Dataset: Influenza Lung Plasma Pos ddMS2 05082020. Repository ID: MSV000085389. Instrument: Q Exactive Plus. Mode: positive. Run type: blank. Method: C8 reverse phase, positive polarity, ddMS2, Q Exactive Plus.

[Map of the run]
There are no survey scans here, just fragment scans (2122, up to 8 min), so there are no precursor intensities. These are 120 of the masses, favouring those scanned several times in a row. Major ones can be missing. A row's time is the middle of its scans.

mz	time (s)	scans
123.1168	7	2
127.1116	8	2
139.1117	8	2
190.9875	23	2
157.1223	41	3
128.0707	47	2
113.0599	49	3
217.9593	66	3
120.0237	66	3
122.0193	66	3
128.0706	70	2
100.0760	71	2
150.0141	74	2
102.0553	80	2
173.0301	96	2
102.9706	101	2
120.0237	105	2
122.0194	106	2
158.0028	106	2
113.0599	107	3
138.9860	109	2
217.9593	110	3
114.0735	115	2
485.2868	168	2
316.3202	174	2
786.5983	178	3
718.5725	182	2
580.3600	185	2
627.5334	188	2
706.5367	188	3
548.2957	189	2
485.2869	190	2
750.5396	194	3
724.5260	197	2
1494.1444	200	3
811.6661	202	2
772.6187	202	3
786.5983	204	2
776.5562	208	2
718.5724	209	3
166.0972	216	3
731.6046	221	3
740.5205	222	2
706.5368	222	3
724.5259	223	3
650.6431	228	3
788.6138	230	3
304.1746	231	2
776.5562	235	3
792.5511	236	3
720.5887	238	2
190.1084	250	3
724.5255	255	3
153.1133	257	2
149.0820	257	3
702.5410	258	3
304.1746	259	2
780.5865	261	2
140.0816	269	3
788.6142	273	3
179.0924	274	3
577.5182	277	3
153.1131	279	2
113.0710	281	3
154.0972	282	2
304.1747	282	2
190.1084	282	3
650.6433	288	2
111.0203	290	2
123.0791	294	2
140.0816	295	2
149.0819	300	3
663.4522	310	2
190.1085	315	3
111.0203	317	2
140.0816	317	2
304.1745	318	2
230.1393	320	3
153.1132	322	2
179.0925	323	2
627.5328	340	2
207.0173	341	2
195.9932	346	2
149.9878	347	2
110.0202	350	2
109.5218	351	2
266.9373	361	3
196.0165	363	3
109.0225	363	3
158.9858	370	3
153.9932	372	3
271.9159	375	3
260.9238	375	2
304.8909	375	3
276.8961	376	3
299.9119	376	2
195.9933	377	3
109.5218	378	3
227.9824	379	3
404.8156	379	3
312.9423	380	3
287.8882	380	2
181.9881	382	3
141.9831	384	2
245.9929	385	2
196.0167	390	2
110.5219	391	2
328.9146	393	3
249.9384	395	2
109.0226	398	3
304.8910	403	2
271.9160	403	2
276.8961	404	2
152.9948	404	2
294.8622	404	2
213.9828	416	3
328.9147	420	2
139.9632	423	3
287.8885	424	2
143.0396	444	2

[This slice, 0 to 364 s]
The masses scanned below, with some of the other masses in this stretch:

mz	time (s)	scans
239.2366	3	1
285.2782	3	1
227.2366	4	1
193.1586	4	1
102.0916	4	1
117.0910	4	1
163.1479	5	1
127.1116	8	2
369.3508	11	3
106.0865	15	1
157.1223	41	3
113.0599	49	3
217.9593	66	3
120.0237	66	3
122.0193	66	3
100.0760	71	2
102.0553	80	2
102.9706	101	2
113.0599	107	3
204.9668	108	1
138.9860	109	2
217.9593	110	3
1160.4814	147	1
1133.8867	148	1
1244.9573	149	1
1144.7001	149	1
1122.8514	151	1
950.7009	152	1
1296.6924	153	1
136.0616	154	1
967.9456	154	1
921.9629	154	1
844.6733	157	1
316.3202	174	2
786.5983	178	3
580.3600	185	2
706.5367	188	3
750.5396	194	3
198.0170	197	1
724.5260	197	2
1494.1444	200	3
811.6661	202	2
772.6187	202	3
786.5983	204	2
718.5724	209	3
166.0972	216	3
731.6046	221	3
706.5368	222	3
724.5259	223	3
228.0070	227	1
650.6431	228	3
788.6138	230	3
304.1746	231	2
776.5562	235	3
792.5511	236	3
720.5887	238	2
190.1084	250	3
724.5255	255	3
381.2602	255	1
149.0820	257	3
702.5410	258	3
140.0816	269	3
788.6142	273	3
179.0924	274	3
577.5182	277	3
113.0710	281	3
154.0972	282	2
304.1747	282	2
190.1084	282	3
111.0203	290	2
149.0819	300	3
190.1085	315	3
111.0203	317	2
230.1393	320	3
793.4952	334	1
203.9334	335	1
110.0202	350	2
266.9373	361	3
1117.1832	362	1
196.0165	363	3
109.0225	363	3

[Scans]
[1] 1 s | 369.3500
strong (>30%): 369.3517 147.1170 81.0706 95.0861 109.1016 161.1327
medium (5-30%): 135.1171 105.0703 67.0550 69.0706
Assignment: Composition C27H45+; not identified further.
Fragment ions: 369.3517: precursor; 161.1327: C12H17+; 147.1170: C11H15+; 135.1171: C10H15+; 109.1016: C8H13+; 105.0703: C8H9+; 95.0861: C7H11+; 81.0706: C6H9+; 69.0706: C5H9+; 67.0550: C5H7+

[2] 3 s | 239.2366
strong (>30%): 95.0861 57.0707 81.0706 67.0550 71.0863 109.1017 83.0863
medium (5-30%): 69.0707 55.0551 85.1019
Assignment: Composition C16H31O+; not identified further.
Fragment ions: 109.1017: C8H13+; 95.0861: C7H11+; 85.1019: C6H13+; 83.0863: C6H11+; 81.0706: C6H9+; 71.0863: C5H11+; 69.0707: C5H9+; 67.0550: C5H7+; 57.0707: C4H9+; 55.0551: C4H7+

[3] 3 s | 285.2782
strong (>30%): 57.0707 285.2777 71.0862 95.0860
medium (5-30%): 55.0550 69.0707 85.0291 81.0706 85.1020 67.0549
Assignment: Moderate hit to Methyl heptadecanoate, CCCCCCCCCCCCCCCCC(=O)OC; C18H36O2 as [M+H]+. The formula is firmer than the structure. In shorthand, FA 17:0 methyl ester. Branching and double-bond position are not determined by this spectrum.
Fragment ions: 285.2777: precursor; 95.0860: C7H11+; 81.0706: C6H9+; 71.0862: C5H11+; 69.0707: C5H9+; 67.0549: C5H7+; 57.0707: C4H9+

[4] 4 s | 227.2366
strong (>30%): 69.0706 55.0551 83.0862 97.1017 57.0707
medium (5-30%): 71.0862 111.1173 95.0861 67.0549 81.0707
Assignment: Ion C15H31O+, likely [M+H]+ of C15H30O; structure open. Class: Fatty Acyls.
Fragment ions: 111.1173: C8H15+; 97.1017: C7H13+; 95.0861: C7H11+; 83.0862: C6H11+; 81.0707: C6H9+; 71.0862: C5H11+; 69.0706: C5H9+; 67.0549: C5H7+; 57.0707: C4H9+; 55.0551: C4H7+

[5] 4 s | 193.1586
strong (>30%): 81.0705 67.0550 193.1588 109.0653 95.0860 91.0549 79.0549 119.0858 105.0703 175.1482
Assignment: Composition C13H21O+; not identified further.
Fragment ions: 193.1588: precursor; 175.1482: C13H19+ (loss of H2O); 119.0858: C9H11+ (loss of C4H10O); 109.0653: C7H9O+ (loss of C6H12); 105.0703: C8H9+ (loss of C5H12O); 95.0860: C7H11+ (loss of C6H10O); 91.0549: C7H7+; 81.0705: C6H9+; 79.0549: C6H7+; 67.0550: C5H7+

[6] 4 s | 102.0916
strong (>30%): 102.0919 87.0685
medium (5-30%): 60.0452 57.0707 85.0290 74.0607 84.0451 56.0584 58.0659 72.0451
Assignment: Composition C5H12NO+; not identified further.
Fragment ions: 102.0919: precursor; 74.0607: C3H8NO+ (loss of C2H4); 72.0451: C3H6NO+ (loss of C2H6); 60.0452: C2H6NO+ (loss of C3H6); 58.0659: C3H8N+ (loss of C2H4O); 57.0707: C4H9+ (loss of CH3NO)

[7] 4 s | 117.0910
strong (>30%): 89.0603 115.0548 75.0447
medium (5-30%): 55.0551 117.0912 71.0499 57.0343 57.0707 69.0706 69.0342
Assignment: Ion C6H13O2+, likely [M+H]+ of C6H12O2; structure open.
Ranked candidates for C6H12O2 [M+H]+: hexanoate, CCCCCC(=O)O, p=36%; 2-Methylvaleric Acid, CCCC(C)C(=O)O, p=11%; 4-Methylvaleric acid, CC(C)CCC(=O)O, p=5%; 2-ethylbutyric acid, CCC(CC)C(=O)O, p=4%; not listed, p=44%
Fragment ions: 117.0912: precursor; 89.0603: C4H9O2+ (loss of C2H4); 75.0447: C3H7O2+ (loss of C3H6); 71.0499: C4H7O+ (loss of C2H6O); 69.0706: C5H9+ (loss of CH4O2); 69.0342: C4H5O+; 57.0707: C4H9+ (loss of C2H4O2); 57.0343: C3H5O+ (loss of C3H8O); 55.0551: C4H7+ (loss of C2H6O2)

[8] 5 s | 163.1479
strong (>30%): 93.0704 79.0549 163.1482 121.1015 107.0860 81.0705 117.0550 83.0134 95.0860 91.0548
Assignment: Composition C12H19+; not identified further.
Fragment ions: 163.1482: precursor; 121.1015: C9H13+ (loss of C3H6); 107.0860: C8H11+ (loss of C4H8); 95.0860: C7H11+ (loss of C5H8); 93.0704: C7H9+ (loss of C5H10); 91.0548: C7H7+ (loss of C5H12); 81.0705: C6H9+ (loss of C6H10); 79.0549: C6H7+ (loss of C6H12)

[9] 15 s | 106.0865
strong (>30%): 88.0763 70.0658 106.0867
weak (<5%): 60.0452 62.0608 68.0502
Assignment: Likely Diethanolamine, OCCNCCO (C4H11NO2, [M+H]+).
Ranked candidates for C4H11NO2 [M+H]+: Diethanolamine, OCCNCCO, p=87%; not listed, p=13%
Fragment ions: 106.0867: precursor; 88.0763: C4H10NO+ (loss of H2O); 70.0658: C4H8N+ (loss of 2 H2O); 60.0452: C2H6NO+ (loss of C2H6O)

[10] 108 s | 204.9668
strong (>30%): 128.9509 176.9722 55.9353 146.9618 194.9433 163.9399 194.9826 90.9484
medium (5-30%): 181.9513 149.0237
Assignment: Likely inorganic or metal-containing ion.

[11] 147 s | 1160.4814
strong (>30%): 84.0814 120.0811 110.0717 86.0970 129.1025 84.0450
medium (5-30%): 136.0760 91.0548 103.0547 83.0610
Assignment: Fragments with one fitting formula: 120.0811 C8H10N+, 110.0717 C5H8N3+, 103.0547 C8H7+, 91.0548 C7H7+, 86.0970 C5H12N+, 84.0814 C5H10N+, 84.0450 C4H6NO+, 83.0610 C4H7N2+. Possible markers: 120.0811 (phenylalanine immonium), 110.0717 (histidine immonium), 91.0548 (benzyl or tropylium).

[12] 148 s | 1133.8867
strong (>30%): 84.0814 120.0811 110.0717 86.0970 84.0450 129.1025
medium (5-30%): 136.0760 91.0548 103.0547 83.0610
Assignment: Fragments with one fitting formula: 120.0811 C8H10N+, 110.0717 C5H8N3+, 103.0547 C8H7+, 91.0548 C7H7+, 86.0970 C5H12N+, 84.0814 C5H10N+, 84.0450 C4H6NO+, 83.0610 C4H7N2+. Possible markers: 120.0811 (phenylalanine immonium), 110.0717 (histidine immonium), 91.0548 (benzyl or tropylium).

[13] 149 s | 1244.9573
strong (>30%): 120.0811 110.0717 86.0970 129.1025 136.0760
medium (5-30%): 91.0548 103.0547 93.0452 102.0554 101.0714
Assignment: Fragments with one fitting formula: 120.0811 C8H10N+, 110.0717 C5H8N3+, 103.0547 C8H7+, 102.0554 C4H8NO2+, 101.0714 C4H9N2O+, 93.0452 C5H5N2+, 91.0548 C7H7+, 86.0970 C5H12N+. Possible markers: 120.0811 (phenylalanine immonium), 110.0717 (histidine immonium), 91.0548 (benzyl or tropylium).

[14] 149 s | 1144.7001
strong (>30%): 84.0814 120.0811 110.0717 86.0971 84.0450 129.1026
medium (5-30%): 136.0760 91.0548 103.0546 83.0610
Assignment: Fragments with one fitting formula: 120.0811 C8H10N+, 110.0717 C5H8N3+, 103.0546 C8H7+, 91.0548 C7H7+, 86.0971 C5H12N+, 84.0814 C5H10N+, 84.0450 C4H6NO+, 83.0610 C4H7N2+. Possible markers: 120.0811 (phenylalanine immonium), 110.0717 (histidine immonium), 91.0548 (benzyl or tropylium).

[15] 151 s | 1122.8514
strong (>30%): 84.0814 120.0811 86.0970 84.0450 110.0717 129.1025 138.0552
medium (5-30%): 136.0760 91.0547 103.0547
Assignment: Fragments with one fitting formula: 120.0811 C8H10N+, 110.0717 C5H8N3+, 103.0547 C8H7+, 91.0547 C7H7+, 86.0970 C5H12N+, 84.0814 C5H10N+, 84.0450 C4H6NO+. Possible markers: 120.0811 (phenylalanine immonium), 110.0717 (histidine immonium), 91.0547 (benzyl or tropylium).

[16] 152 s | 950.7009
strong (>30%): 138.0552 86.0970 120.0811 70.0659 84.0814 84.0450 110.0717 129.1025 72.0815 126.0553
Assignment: Fragments with one fitting formula: 126.0553 C6H8NO2+, 120.0811 C8H10N+, 110.0717 C5H8N3+, 86.0970 C5H12N+, 84.0814 C5H10N+, 84.0450 C4H6NO+, 72.0815 C4H10N+, 70.0659 C4H8N+. Possible markers: 120.0811 (phenylalanine immonium), 110.0717 (histidine immonium), 86.0970 (leucine or isoleucine immonium).

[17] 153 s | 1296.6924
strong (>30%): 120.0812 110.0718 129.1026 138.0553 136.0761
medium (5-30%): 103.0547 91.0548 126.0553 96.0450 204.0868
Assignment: Fragments with one fitting formula: 138.0553 C7H8NO2+, 136.0761 C8H10NO+, 129.1026 C6H13N2O+, 126.0553 C6H8NO2+, 120.0812 C8H10N+, 110.0718 C5H8N3+, 103.0547 C8H7+, 96.0450 C5H6NO+, 91.0548 C7H7+. Possible markers: 136.0761 (tyrosine immonium), 120.0812 (phenylalanine immonium), 110.0718 (histidine immonium).

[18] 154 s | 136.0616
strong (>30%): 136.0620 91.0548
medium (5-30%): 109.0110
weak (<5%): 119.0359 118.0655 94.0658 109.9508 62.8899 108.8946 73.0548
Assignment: Composition C5H6N5+; not identified further.

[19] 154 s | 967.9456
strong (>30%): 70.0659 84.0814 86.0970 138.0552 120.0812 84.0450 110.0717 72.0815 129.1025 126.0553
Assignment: Fragments with one fitting formula: 126.0553 C6H8NO2+, 120.0812 C8H10N+, 110.0717 C5H8N3+, 86.0970 C5H12N+, 84.0814 C5H10N+, 84.0450 C4H6NO+, 72.0815 C4H10N+, 70.0659 C4H8N+. Possible markers: 120.0812 (phenylalanine immonium), 110.0717 (histidine immonium), 86.0970 (leucine or isoleucine immonium).

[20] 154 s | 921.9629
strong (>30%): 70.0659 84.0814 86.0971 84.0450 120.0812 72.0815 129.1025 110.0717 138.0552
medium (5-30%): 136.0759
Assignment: Fragments with one fitting formula: 120.0812 C8H10N+, 110.0717 C5H8N3+, 86.0971 C5H12N+, 84.0814 C5H10N+, 84.0450 C4H6NO+, 72.0815 C4H10N+, 70.0659 C4H8N+. Possible markers: 120.0812 (phenylalanine immonium), 110.0717 (histidine immonium), 86.0971 (leucine or isoleucine immonium).

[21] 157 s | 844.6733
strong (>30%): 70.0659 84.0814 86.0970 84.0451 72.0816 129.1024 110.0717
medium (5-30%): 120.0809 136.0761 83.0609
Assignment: Fragments with one fitting formula: 136.0761 C8H10NO+, 120.0809 C8H10N+, 110.0717 C5H8N3+, 86.0970 C5H12N+, 84.0814 C5H10N+, 84.0451 C4H6NO+, 83.0609 C4H7N2+, 72.0816 C4H10N+, 70.0659 C4H8N+. Possible markers: 120.0809 (phenylalanine immonium), 110.0717 (histidine immonium), 84.0814 (lysine or pipecolate immonium).

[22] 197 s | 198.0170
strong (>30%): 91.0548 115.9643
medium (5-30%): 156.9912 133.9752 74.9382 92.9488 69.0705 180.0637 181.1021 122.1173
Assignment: No annotation.

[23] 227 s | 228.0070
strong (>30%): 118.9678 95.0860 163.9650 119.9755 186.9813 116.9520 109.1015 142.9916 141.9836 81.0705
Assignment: No confident match or formula.

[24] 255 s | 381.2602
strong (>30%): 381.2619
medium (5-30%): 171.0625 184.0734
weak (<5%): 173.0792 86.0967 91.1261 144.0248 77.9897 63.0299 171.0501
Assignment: Fragments with one fitting formula: 86.0967 C5H12N+.

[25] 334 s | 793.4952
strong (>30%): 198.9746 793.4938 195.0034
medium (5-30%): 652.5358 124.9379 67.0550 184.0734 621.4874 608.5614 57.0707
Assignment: Fragments with one fitting formula: 67.0550 C5H7+, 57.0707 C4H9+.

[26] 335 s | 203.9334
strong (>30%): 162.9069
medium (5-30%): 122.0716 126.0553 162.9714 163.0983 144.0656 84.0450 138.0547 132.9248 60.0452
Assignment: Unassigned.

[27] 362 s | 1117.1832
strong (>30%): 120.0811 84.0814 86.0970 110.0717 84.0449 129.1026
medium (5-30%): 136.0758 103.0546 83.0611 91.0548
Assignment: Fragments with one fitting formula: 120.0811 C8H10N+, 110.0717 C5H8N3+, 103.0546 C8H7+, 91.0548 C7H7+, 86.0970 C5H12N+, 84.0814 C5H10N+, 84.0449 C4H6NO+, 83.0611 C4H7N2+. Possible markers: 120.0811 (phenylalanine immonium), 110.0717 (histidine immonium), 91.0548 (benzyl or tropylium).

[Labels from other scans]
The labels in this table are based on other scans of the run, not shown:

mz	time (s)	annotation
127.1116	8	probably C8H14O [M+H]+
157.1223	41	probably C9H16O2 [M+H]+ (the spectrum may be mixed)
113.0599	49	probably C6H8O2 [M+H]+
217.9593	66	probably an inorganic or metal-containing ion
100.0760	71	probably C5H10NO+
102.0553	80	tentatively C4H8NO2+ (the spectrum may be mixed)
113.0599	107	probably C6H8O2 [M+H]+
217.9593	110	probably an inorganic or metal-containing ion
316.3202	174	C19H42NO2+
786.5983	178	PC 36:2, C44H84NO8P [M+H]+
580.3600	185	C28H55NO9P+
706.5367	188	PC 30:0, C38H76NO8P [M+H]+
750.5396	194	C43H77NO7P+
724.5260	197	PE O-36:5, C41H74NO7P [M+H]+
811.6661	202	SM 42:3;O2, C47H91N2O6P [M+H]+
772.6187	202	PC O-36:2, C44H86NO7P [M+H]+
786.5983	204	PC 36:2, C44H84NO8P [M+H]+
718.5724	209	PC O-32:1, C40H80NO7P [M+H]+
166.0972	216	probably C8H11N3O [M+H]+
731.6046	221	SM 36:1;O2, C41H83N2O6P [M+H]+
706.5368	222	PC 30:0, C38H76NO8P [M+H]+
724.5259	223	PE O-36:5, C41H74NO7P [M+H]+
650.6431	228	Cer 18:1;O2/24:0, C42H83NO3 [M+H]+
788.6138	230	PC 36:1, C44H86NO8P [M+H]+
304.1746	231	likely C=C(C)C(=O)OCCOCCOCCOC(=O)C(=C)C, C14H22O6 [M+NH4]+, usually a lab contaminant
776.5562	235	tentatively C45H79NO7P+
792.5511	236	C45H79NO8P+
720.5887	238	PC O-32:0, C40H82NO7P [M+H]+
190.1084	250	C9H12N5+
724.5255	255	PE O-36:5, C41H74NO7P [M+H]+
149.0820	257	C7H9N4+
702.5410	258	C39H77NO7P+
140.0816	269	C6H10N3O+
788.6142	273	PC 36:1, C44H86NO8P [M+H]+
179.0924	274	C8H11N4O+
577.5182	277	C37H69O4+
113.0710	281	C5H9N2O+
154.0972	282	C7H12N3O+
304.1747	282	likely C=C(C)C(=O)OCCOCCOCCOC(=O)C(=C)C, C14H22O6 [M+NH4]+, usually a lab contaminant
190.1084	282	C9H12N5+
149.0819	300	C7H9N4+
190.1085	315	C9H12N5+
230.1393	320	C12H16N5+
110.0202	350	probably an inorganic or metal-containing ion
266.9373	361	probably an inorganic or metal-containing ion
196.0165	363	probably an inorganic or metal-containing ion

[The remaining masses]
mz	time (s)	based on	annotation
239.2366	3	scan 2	C16H31O+
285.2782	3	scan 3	tentatively Methyl heptadecanoate or an isomer, C18H36O2 [M+H]+, often an added standard
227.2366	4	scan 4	probably C15H30O [M+H]+
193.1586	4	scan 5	C13H21O+
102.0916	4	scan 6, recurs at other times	C5H12NO+ (perhaps background, or a peak's tail)
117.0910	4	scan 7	probably C6H12O2 [M+H]+
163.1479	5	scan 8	C12H19+
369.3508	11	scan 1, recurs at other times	C27H45+ (perhaps background, or a peak's tail)
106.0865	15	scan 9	likely Diethanolamine, C4H11NO2 [M+H]+, usually a lab contaminant
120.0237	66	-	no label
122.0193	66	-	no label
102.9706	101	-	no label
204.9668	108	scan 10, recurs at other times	probably an inorganic or metal-containing ion (perhaps background, or a peak's tail)
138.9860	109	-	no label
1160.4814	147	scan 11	no label
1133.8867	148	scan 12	no label
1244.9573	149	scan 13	no label
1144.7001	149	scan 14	no label
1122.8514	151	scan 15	no label
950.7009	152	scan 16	no label
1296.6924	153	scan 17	no label
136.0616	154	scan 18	probably C5H6N5+
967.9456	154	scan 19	no label
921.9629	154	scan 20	no label
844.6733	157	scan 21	no label
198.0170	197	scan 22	no label
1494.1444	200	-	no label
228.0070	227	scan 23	no label
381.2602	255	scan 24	no label
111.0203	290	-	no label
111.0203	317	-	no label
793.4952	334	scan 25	no label
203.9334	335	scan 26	no label
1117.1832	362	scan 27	no label
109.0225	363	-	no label